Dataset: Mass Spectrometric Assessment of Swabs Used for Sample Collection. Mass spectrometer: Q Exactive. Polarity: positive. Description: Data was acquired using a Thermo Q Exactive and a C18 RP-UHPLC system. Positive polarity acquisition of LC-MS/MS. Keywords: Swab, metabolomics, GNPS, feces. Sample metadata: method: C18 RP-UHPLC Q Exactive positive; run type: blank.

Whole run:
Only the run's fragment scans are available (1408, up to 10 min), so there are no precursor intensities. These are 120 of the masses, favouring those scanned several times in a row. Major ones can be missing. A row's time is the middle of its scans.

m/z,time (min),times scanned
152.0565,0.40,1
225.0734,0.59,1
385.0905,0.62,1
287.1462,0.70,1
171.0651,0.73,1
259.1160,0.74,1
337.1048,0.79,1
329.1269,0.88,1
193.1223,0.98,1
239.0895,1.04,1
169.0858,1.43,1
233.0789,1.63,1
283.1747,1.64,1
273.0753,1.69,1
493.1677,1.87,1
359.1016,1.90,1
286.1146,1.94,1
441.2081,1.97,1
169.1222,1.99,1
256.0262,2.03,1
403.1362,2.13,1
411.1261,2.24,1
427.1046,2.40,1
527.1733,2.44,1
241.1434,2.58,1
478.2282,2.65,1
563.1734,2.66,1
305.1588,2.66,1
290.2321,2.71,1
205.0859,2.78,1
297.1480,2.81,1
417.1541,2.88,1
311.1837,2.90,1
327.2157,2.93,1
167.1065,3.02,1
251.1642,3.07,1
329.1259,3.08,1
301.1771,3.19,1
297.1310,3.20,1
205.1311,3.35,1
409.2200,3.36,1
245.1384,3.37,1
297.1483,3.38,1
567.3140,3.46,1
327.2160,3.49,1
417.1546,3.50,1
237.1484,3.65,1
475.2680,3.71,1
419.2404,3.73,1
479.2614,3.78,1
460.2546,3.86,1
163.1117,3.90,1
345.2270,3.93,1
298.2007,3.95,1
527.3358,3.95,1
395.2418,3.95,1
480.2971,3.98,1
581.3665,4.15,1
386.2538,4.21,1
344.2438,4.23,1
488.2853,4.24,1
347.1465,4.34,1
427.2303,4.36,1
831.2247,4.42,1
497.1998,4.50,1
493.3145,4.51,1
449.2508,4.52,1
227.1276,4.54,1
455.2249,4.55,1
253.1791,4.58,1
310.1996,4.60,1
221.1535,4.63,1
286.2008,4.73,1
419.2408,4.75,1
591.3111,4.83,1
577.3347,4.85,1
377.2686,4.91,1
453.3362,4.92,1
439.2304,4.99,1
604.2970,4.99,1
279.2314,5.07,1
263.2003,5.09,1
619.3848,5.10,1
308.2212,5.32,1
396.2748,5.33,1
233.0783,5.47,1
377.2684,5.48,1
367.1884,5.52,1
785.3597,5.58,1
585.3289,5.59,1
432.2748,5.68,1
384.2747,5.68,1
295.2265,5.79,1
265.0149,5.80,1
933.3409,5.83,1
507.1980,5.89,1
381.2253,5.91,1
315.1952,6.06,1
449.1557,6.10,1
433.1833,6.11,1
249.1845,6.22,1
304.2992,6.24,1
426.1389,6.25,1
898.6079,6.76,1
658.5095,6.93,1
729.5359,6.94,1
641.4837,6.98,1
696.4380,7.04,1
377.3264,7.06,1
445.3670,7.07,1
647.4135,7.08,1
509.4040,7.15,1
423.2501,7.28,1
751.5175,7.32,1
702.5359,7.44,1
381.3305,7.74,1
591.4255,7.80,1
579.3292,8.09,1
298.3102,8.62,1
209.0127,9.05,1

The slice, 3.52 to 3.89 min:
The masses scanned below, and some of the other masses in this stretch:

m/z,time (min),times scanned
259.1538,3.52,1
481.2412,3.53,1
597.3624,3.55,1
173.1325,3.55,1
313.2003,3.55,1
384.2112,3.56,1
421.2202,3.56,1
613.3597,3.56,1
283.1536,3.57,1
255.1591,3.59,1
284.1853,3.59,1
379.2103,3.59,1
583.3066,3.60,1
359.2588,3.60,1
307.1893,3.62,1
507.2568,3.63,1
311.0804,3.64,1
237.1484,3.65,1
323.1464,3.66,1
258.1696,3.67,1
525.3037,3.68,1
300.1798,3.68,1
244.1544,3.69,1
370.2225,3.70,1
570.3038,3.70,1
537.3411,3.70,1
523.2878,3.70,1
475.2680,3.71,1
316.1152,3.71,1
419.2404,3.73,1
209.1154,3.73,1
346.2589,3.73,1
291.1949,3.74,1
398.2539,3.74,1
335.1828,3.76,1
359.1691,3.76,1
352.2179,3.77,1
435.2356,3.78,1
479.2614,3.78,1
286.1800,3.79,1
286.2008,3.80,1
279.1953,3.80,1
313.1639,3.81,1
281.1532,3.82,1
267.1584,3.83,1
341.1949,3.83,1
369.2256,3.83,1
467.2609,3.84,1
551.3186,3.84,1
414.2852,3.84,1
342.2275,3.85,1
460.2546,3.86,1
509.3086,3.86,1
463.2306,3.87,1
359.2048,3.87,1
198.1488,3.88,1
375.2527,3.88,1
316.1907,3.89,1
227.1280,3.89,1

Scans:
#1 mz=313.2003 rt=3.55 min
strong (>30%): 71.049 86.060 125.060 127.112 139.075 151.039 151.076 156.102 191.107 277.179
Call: The ion is C17H29O5+. Another ion of the same compound would help confirm this.
Peak formulas, by exact mass: 71.049 C4H7O+; 125.060 C7H9O2+; 127.112 C8H15O+; 139.075 C8H11O2+; 151.039 C8H7O3+; 151.076 C9H11O2+; 277.179 C17H25O3+ (2 H2O lost)

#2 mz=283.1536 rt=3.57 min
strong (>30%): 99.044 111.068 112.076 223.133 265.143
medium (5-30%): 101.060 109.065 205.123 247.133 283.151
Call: C15H23O5+; most likely C15H22O5 as [M+H]+. No structure assigned.
Peak formulas, by exact mass: 99.044 C5H7O2+; 101.060 C5H9O2+; 109.065 C7H9O+; 205.123 C13H17O2+ (C2H6O3 lost); 223.133 C13H19O3+ (C2H4O2 lost); 247.133 C15H19O3+ (2 H2O lost); 265.143 C15H21O4+ (H2O lost); 283.151 precursor

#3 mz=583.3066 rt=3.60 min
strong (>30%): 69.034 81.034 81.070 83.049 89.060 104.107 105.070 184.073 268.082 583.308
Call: By mass alone: 105.070 C8H9+, 104.107 C5H14NO+, 89.060 C4H9O2+, 83.049 C5H7O+, 81.070 C6H9+, 81.034 C5H5O+, 69.034 C4H5O+. Often a marker: 104.107 (choline), 89.060 (polyethylene glycol unit); isomers are possible.

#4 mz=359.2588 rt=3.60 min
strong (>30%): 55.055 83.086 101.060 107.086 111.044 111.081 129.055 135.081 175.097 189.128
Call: Tentative composition C23H35O3+.
Peak formulas, by exact mass: 55.055 C4H7+; 83.086 C6H11+; 101.060 C5H9O2+; 107.086 C8H11+; 111.044 C6H7O2+; 111.081 C7H11O+; 129.055 C6H9O3+; 189.128 C13H17O+

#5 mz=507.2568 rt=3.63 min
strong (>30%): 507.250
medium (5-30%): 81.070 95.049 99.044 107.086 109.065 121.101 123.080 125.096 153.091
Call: Ranked ion formulas (unconfirmed): C27H39O9+ 0.77. If C27H39O9+: peaks explained: 153.091 C9H13O2+, 109.065 C7H9O+, 107.086 C8H11+, 99.044 C5H7O2+, 95.049 C6H7O+, 81.070 C6H9+.

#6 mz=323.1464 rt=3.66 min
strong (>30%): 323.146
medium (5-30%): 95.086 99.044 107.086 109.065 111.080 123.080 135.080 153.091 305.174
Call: Tentative composition C15H24NaO6+. Another ion of the same compound would help confirm this.
Peak formulas, by exact mass: 95.086 C7H11+; 99.044 C5H7O2+; 107.086 C8H11+; 109.065 C7H9O+; 111.080 C7H11O+; 153.091 C9H13O2+; 323.146 precursor

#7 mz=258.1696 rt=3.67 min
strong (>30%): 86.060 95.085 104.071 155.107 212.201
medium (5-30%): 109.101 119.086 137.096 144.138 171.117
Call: C13H24NO4+; most likely C13H23NO4 as [M+H]+. No structure assigned.
Peak formulas, by exact mass: 86.060 C4H8NO+; 95.085 C7H11+; 104.071 C4H10NO2+; 109.101 C8H13+; 119.086 C9H11+; 137.096 C9H13O+; 144.138 C8H18NO+; 155.107 C9H15O2+

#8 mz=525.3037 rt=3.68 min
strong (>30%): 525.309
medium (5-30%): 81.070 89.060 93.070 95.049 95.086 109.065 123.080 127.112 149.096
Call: Ranked ion formulas (unconfirmed): C28H45O9+ 0.31. By mass alone: 149.096 C10H13O+, 127.112 C8H15O+, 109.065 C7H9O+, 95.086 C7H11+, 95.049 C6H7O+, 93.070 C7H9+, 89.060 C4H9O2+, 81.070 C6H9+. Often a marker: 89.060 (polyethylene glycol unit); isomers are possible.

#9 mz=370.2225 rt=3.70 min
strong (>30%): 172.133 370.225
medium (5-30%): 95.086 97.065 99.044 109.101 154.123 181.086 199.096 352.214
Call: Tentative composition C19H32NO6+. The call may need more than this one scan.
Peak formulas, by exact mass: 95.086 C7H11+; 97.065 C6H9O+; 99.044 C5H7O2+; 109.101 C8H13+; 154.123 C9H16NO+; 172.133 C9H18NO2+; 181.086 C10H13O3+; 199.096 C10H15O4+; 370.225 precursor

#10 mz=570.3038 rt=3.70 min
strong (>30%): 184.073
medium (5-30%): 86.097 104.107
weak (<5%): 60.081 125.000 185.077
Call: Ranked ion formulas (unconfirmed): C30H45NNaO8+ 0.51. Top candidate: [M+Na]+ of C30H45NO8. If C30H45NNaO8+: fragment formulas: 104.107 C5H14NO+, 86.097 C5H12N+.

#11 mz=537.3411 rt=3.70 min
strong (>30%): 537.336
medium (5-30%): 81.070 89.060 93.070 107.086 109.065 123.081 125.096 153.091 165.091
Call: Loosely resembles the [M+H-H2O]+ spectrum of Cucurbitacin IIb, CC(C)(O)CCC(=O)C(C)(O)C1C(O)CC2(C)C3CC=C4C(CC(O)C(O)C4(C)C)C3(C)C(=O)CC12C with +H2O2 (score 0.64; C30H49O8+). Ranked ion formulas (unconfirmed): C30H49O8+ 0.84. If C30H49O8+: assigned product ions: 165.091 C10H13O2+, 153.091 C9H13O2+, 109.065 C7H9O+, 107.086 C8H11+, 93.070 C7H9+, 81.070 C6H9+.

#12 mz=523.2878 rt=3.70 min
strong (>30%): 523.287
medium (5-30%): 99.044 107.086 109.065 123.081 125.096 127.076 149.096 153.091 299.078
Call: Tentative composition C28H43O9+. A better scan would help confirm this.
Peak formulas, by exact mass: 99.044 C5H7O2+; 107.086 C8H11+; 109.065 C7H9O+; 127.076 C7H11O2+; 149.096 C10H13O+; 153.091 C9H13O2+; 523.287 precursor

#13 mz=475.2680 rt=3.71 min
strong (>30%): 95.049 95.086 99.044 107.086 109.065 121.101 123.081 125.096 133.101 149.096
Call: Tentative composition C27H39O7+. Another ion of the same compound would help confirm this.
Peak formulas, by exact mass: 95.049 C6H7O+; 95.086 C7H11+; 99.044 C5H7O2+; 107.086 C8H11+; 109.065 C7H9O+; 133.101 C10H13+; 149.096 C10H13O+

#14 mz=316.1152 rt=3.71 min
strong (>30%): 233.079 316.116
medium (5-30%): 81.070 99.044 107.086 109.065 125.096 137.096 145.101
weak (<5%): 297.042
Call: Tentative composition C15H19NNaO5+. Another ion of the same compound would help confirm this.
Peak formulas, by exact mass: 81.070 C6H9+; 99.044 C5H7O2+; 107.086 C8H11+; 109.065 C7H9O+; 137.096 C9H13O+; 145.101 C11H13+; 233.079 C11H14NaO4+ (C4H5NO lost); 316.116 precursor

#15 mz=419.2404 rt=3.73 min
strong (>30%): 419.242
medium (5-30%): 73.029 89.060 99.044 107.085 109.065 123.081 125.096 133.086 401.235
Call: Ranked ion formulas (unconfirmed): C22H36NaO6+ 0.13. By mass alone: 133.086 C6H13O3+, 109.065 C7H9O+, 107.085 C8H11+, 99.044 C5H7O2+, 89.060 C4H9O2+, 73.029 C3H5O2+. Often a marker: 133.086 (polyethylene glycol unit), 89.060 (polyethylene glycol unit); isomers are possible.

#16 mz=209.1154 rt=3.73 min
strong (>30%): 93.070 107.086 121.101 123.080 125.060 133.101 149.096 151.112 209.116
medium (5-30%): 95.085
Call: Tentative composition C10H18NaO3+. The call may need more than this one scan.
Peak formulas, by exact mass: 93.070 C7H9+; 95.085 C7H11+; 107.086 C8H11+; 125.060 C7H9O2+; 133.101 C10H13+; 149.096 C10H13O+; 151.112 C10H15O+; 209.116 precursor

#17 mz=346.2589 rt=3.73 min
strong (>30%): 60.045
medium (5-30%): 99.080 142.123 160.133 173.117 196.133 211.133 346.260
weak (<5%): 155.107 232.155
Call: Ion C18H36NO5+; neutral C18H35NO5, RDBE 2; structure open.
Peak formulas, by exact mass: 60.045 C2H6NO+; 99.080 C6H11O+; 142.123 C8H16NO+; 155.107 C9H15O2+; 160.133 C8H18NO2+; 173.117 C9H17O3+; 232.155 C11H22NO4+; 346.260 precursor

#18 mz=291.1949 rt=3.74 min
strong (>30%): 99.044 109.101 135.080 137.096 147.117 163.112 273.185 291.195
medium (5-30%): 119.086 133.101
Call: C18H27O3+; most likely C18H26O3 as [M+H]+. No structure assigned.
Peak formulas, by exact mass: 99.044 C5H7O2+; 109.101 C8H13+; 119.086 C9H11+; 133.101 C10H13+; 137.096 C9H13O+; 147.117 C11H15+; 163.112 C11H15O+; 273.185 C18H25O2+ (H2O lost); 291.195 precursor

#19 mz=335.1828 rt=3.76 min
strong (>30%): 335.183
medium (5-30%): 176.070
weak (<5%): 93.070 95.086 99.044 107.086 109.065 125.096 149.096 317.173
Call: C17H28NaO5+; most likely C17H28O5 as [M+Na]+. No structure assigned. A better scan would help confirm this.
Peak formulas, by exact mass: 93.070 C7H9+; 95.086 C7H11+; 99.044 C5H7O2+; 107.086 C8H11+; 109.065 C7H9O+; 149.096 C10H13O+; 317.173 C17H26NaO4+ (H2O lost); 335.183 precursor

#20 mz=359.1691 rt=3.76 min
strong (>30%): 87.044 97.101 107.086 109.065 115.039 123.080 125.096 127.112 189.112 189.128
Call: C17H27O8+; most likely C17H26O8 as [M+H]+. No structure assigned.
Peak formulas, by exact mass: 87.044 C4H7O2+; 97.101 C7H13+; 107.086 C8H11+; 109.065 C7H9O+; 115.039 C5H7O3+; 127.112 C8H15O+; 189.112 C9H17O4+; 189.128 C13H17O+

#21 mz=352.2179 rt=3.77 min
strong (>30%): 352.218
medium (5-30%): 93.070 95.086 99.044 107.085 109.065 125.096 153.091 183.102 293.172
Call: By mass alone: 109.065 C7H9O+, 107.085 C8H11+, 99.044 C5H7O2+, 95.086 C7H11+, 93.070 C7H9+.

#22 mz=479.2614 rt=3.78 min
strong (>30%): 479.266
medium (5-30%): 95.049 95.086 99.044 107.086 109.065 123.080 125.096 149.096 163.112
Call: Ranked ion formulas (unconfirmed): C24H40NaO8+ 0.27. By mass alone: 163.112 C11H15O+, 109.065 C7H9O+, 107.086 C8H11+, 99.044 C5H7O2+, 95.086 C7H11+, 95.049 C6H7O+.

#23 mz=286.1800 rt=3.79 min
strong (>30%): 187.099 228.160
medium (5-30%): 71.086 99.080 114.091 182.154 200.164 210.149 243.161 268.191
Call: By mass alone: 114.091 C6H12NO+, 99.080 C6H11O+, 71.086 C5H11+.

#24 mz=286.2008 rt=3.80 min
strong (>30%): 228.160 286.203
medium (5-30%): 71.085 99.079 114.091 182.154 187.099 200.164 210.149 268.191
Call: The ion is C15H28NO4+.
Peak formulas, by exact mass: 71.085 C5H11+; 114.091 C6H12NO+; 182.154 C11H20NO+; 200.164 C11H22NO2+ (C4H6O2 lost); 210.149 C12H20NO2+ (C3H8O2 lost); 228.160 C12H22NO3+ (C3H6O lost); 268.191 C15H26NO3+ (H2O lost); 286.203 precursor

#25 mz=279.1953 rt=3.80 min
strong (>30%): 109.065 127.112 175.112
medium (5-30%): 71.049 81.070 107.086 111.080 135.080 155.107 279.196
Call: The ion is C17H27O3+.
Peak formulas, by exact mass: 71.049 C4H7O+; 81.070 C6H9+; 107.086 C8H11+; 109.065 C7H9O+; 111.080 C7H11O+; 127.112 C8H15O+; 155.107 C9H15O2+; 175.112 C12H15O+; 279.196 precursor

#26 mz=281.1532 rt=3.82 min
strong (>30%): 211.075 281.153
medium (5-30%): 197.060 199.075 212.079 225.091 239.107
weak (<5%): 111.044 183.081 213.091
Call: The ion is C19H21O2+.
Peak formulas, by exact mass: 111.044 C6H7O2+; 183.081 C13H11O+ (C6H10O lost); 197.060 C13H9O2+ (C6H12 lost); 199.075 C13H11O2+ (C6H10 lost); 211.075 C14H11O2+ (C5H10 lost); 213.091 C14H13O2+ (C5H8 lost); 225.091 C15H13O2+ (C4H8 lost); 239.107 C16H15O2+ (C3H6 lost); 281.153 precursor

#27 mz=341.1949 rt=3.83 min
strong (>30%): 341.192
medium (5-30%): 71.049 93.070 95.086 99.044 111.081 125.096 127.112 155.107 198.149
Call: By mass alone: 155.107 C9H15O2+, 127.112 C8H15O+, 111.081 C7H11O+, 99.044 C5H7O2+, 95.086 C7H11+, 93.070 C7H9+, 71.049 C4H7O+.

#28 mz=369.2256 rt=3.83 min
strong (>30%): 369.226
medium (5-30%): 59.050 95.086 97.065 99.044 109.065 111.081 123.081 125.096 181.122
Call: By mass alone: 111.081 C7H11O+, 109.065 C7H9O+, 99.044 C5H7O2+, 97.065 C6H9O+, 95.086 C7H11+, 59.050 C3H7O+.

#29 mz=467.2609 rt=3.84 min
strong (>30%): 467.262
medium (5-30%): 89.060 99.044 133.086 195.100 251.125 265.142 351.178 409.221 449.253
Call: C23H40NaO8+; most likely C23H40O8 as [M+Na]+. No structure assigned. A better scan would help confirm this.
Peak formulas, by exact mass: 89.060 C4H9O2+; 99.044 C5H7O2+; 133.086 C6H13O3+; 195.100 C9H16NaO3+; 251.125 C12H20NaO4+; 265.142 C13H22NaO4+; 351.178 C17H28NaO6+; 449.253 C23H38NaO7+ (H2O lost); 467.262 precursor

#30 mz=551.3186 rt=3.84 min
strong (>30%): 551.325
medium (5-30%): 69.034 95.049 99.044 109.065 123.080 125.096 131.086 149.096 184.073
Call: By mass alone: 149.096 C10H13O+, 131.086 C10H11+, 109.065 C7H9O+, 99.044 C5H7O2+, 95.049 C6H7O+, 69.034 C4H5O+.

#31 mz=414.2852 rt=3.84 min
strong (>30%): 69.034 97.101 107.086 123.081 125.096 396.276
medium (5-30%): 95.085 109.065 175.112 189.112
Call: Best formula C22H39NO6 as [M+H]+; not identified further.
Peak formulas, by exact mass: 69.034 C4H5O+; 95.085 C7H11+; 97.101 C7H13+; 107.086 C8H11+; 109.065 C7H9O+; 175.112 C12H15O+; 189.112 C9H17O4+; 396.276 C22H38NO5+ (H2O lost)

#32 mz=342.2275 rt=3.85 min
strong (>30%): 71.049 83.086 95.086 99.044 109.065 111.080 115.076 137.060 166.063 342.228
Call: The ion is C18H32NO5+.
Peak formulas, by exact mass: 71.049 C4H7O+; 83.086 C6H11+; 95.086 C7H11+; 99.044 C5H7O2+; 109.065 C7H9O+; 111.080 C7H11O+; 115.076 C6H11O2+; 137.060 C8H9O2+; 166.063 C9H10O3+•; 342.228 precursor

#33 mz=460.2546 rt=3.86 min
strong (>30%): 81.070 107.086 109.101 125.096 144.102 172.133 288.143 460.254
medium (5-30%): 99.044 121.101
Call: Tentative composition C22H38NO9+. A better scan would help confirm this.
Peak formulas, by exact mass: 81.070 C6H9+; 99.044 C5H7O2+; 107.086 C8H11+; 109.101 C8H13+; 144.102 C7H14NO2+; 172.133 C9H18NO2+; 288.143 C13H22NO6+; 460.254 precursor

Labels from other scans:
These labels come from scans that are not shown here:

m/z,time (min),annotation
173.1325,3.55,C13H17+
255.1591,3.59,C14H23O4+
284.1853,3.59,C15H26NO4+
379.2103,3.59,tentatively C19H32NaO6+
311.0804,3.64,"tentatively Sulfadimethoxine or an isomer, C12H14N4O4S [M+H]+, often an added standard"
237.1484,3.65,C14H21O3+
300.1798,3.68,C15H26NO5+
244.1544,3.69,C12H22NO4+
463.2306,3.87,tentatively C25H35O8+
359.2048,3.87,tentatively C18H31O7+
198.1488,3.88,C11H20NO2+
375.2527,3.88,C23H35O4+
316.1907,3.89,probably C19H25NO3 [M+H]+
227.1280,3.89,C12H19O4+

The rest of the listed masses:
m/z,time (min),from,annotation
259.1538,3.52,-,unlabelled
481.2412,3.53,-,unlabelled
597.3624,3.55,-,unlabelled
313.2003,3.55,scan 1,probably C17H29O5+
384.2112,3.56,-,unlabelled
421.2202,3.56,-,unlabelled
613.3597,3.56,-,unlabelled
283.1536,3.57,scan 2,probably C15H22O5 [M+H]+
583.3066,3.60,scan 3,unlabelled
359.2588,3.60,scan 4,tentatively C23H35O3+
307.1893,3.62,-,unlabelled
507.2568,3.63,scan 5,unlabelled
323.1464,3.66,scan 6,tentatively C15H24NaO6+
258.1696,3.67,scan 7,probably C13H23NO4 [M+H]+
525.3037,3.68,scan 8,unlabelled
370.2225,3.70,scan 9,tentatively C19H32NO6+
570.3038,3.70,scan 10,unlabelled
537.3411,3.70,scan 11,unlabelled
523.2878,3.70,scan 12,tentatively C28H43O9+
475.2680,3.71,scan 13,tentatively C27H39O7+
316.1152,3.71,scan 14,tentatively C15H19NNaO5+
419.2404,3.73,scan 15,unlabelled
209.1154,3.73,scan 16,tentatively C10H18NaO3+
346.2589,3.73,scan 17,C18H36NO5+
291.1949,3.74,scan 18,probably C18H26O3 [M+H]+
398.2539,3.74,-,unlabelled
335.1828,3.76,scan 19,probably C17H28O5 [M+Na]+
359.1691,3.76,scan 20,probably C17H26O8 [M+H]+
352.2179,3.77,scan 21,unlabelled
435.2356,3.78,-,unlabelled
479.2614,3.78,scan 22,unlabelled
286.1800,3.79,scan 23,unlabelled
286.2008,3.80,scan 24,C15H28NO4+
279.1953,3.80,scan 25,C17H27O3+
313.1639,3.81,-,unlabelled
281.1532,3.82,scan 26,C19H21O2+
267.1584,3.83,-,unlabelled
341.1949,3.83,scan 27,unlabelled
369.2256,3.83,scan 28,unlabelled
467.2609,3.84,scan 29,probably C23H40O8 [M+Na]+
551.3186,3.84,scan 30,unlabelled
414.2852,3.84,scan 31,probably C22H39NO6 [M+H]+
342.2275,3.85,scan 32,C18H32NO5+
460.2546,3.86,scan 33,tentatively C22H38NO9+
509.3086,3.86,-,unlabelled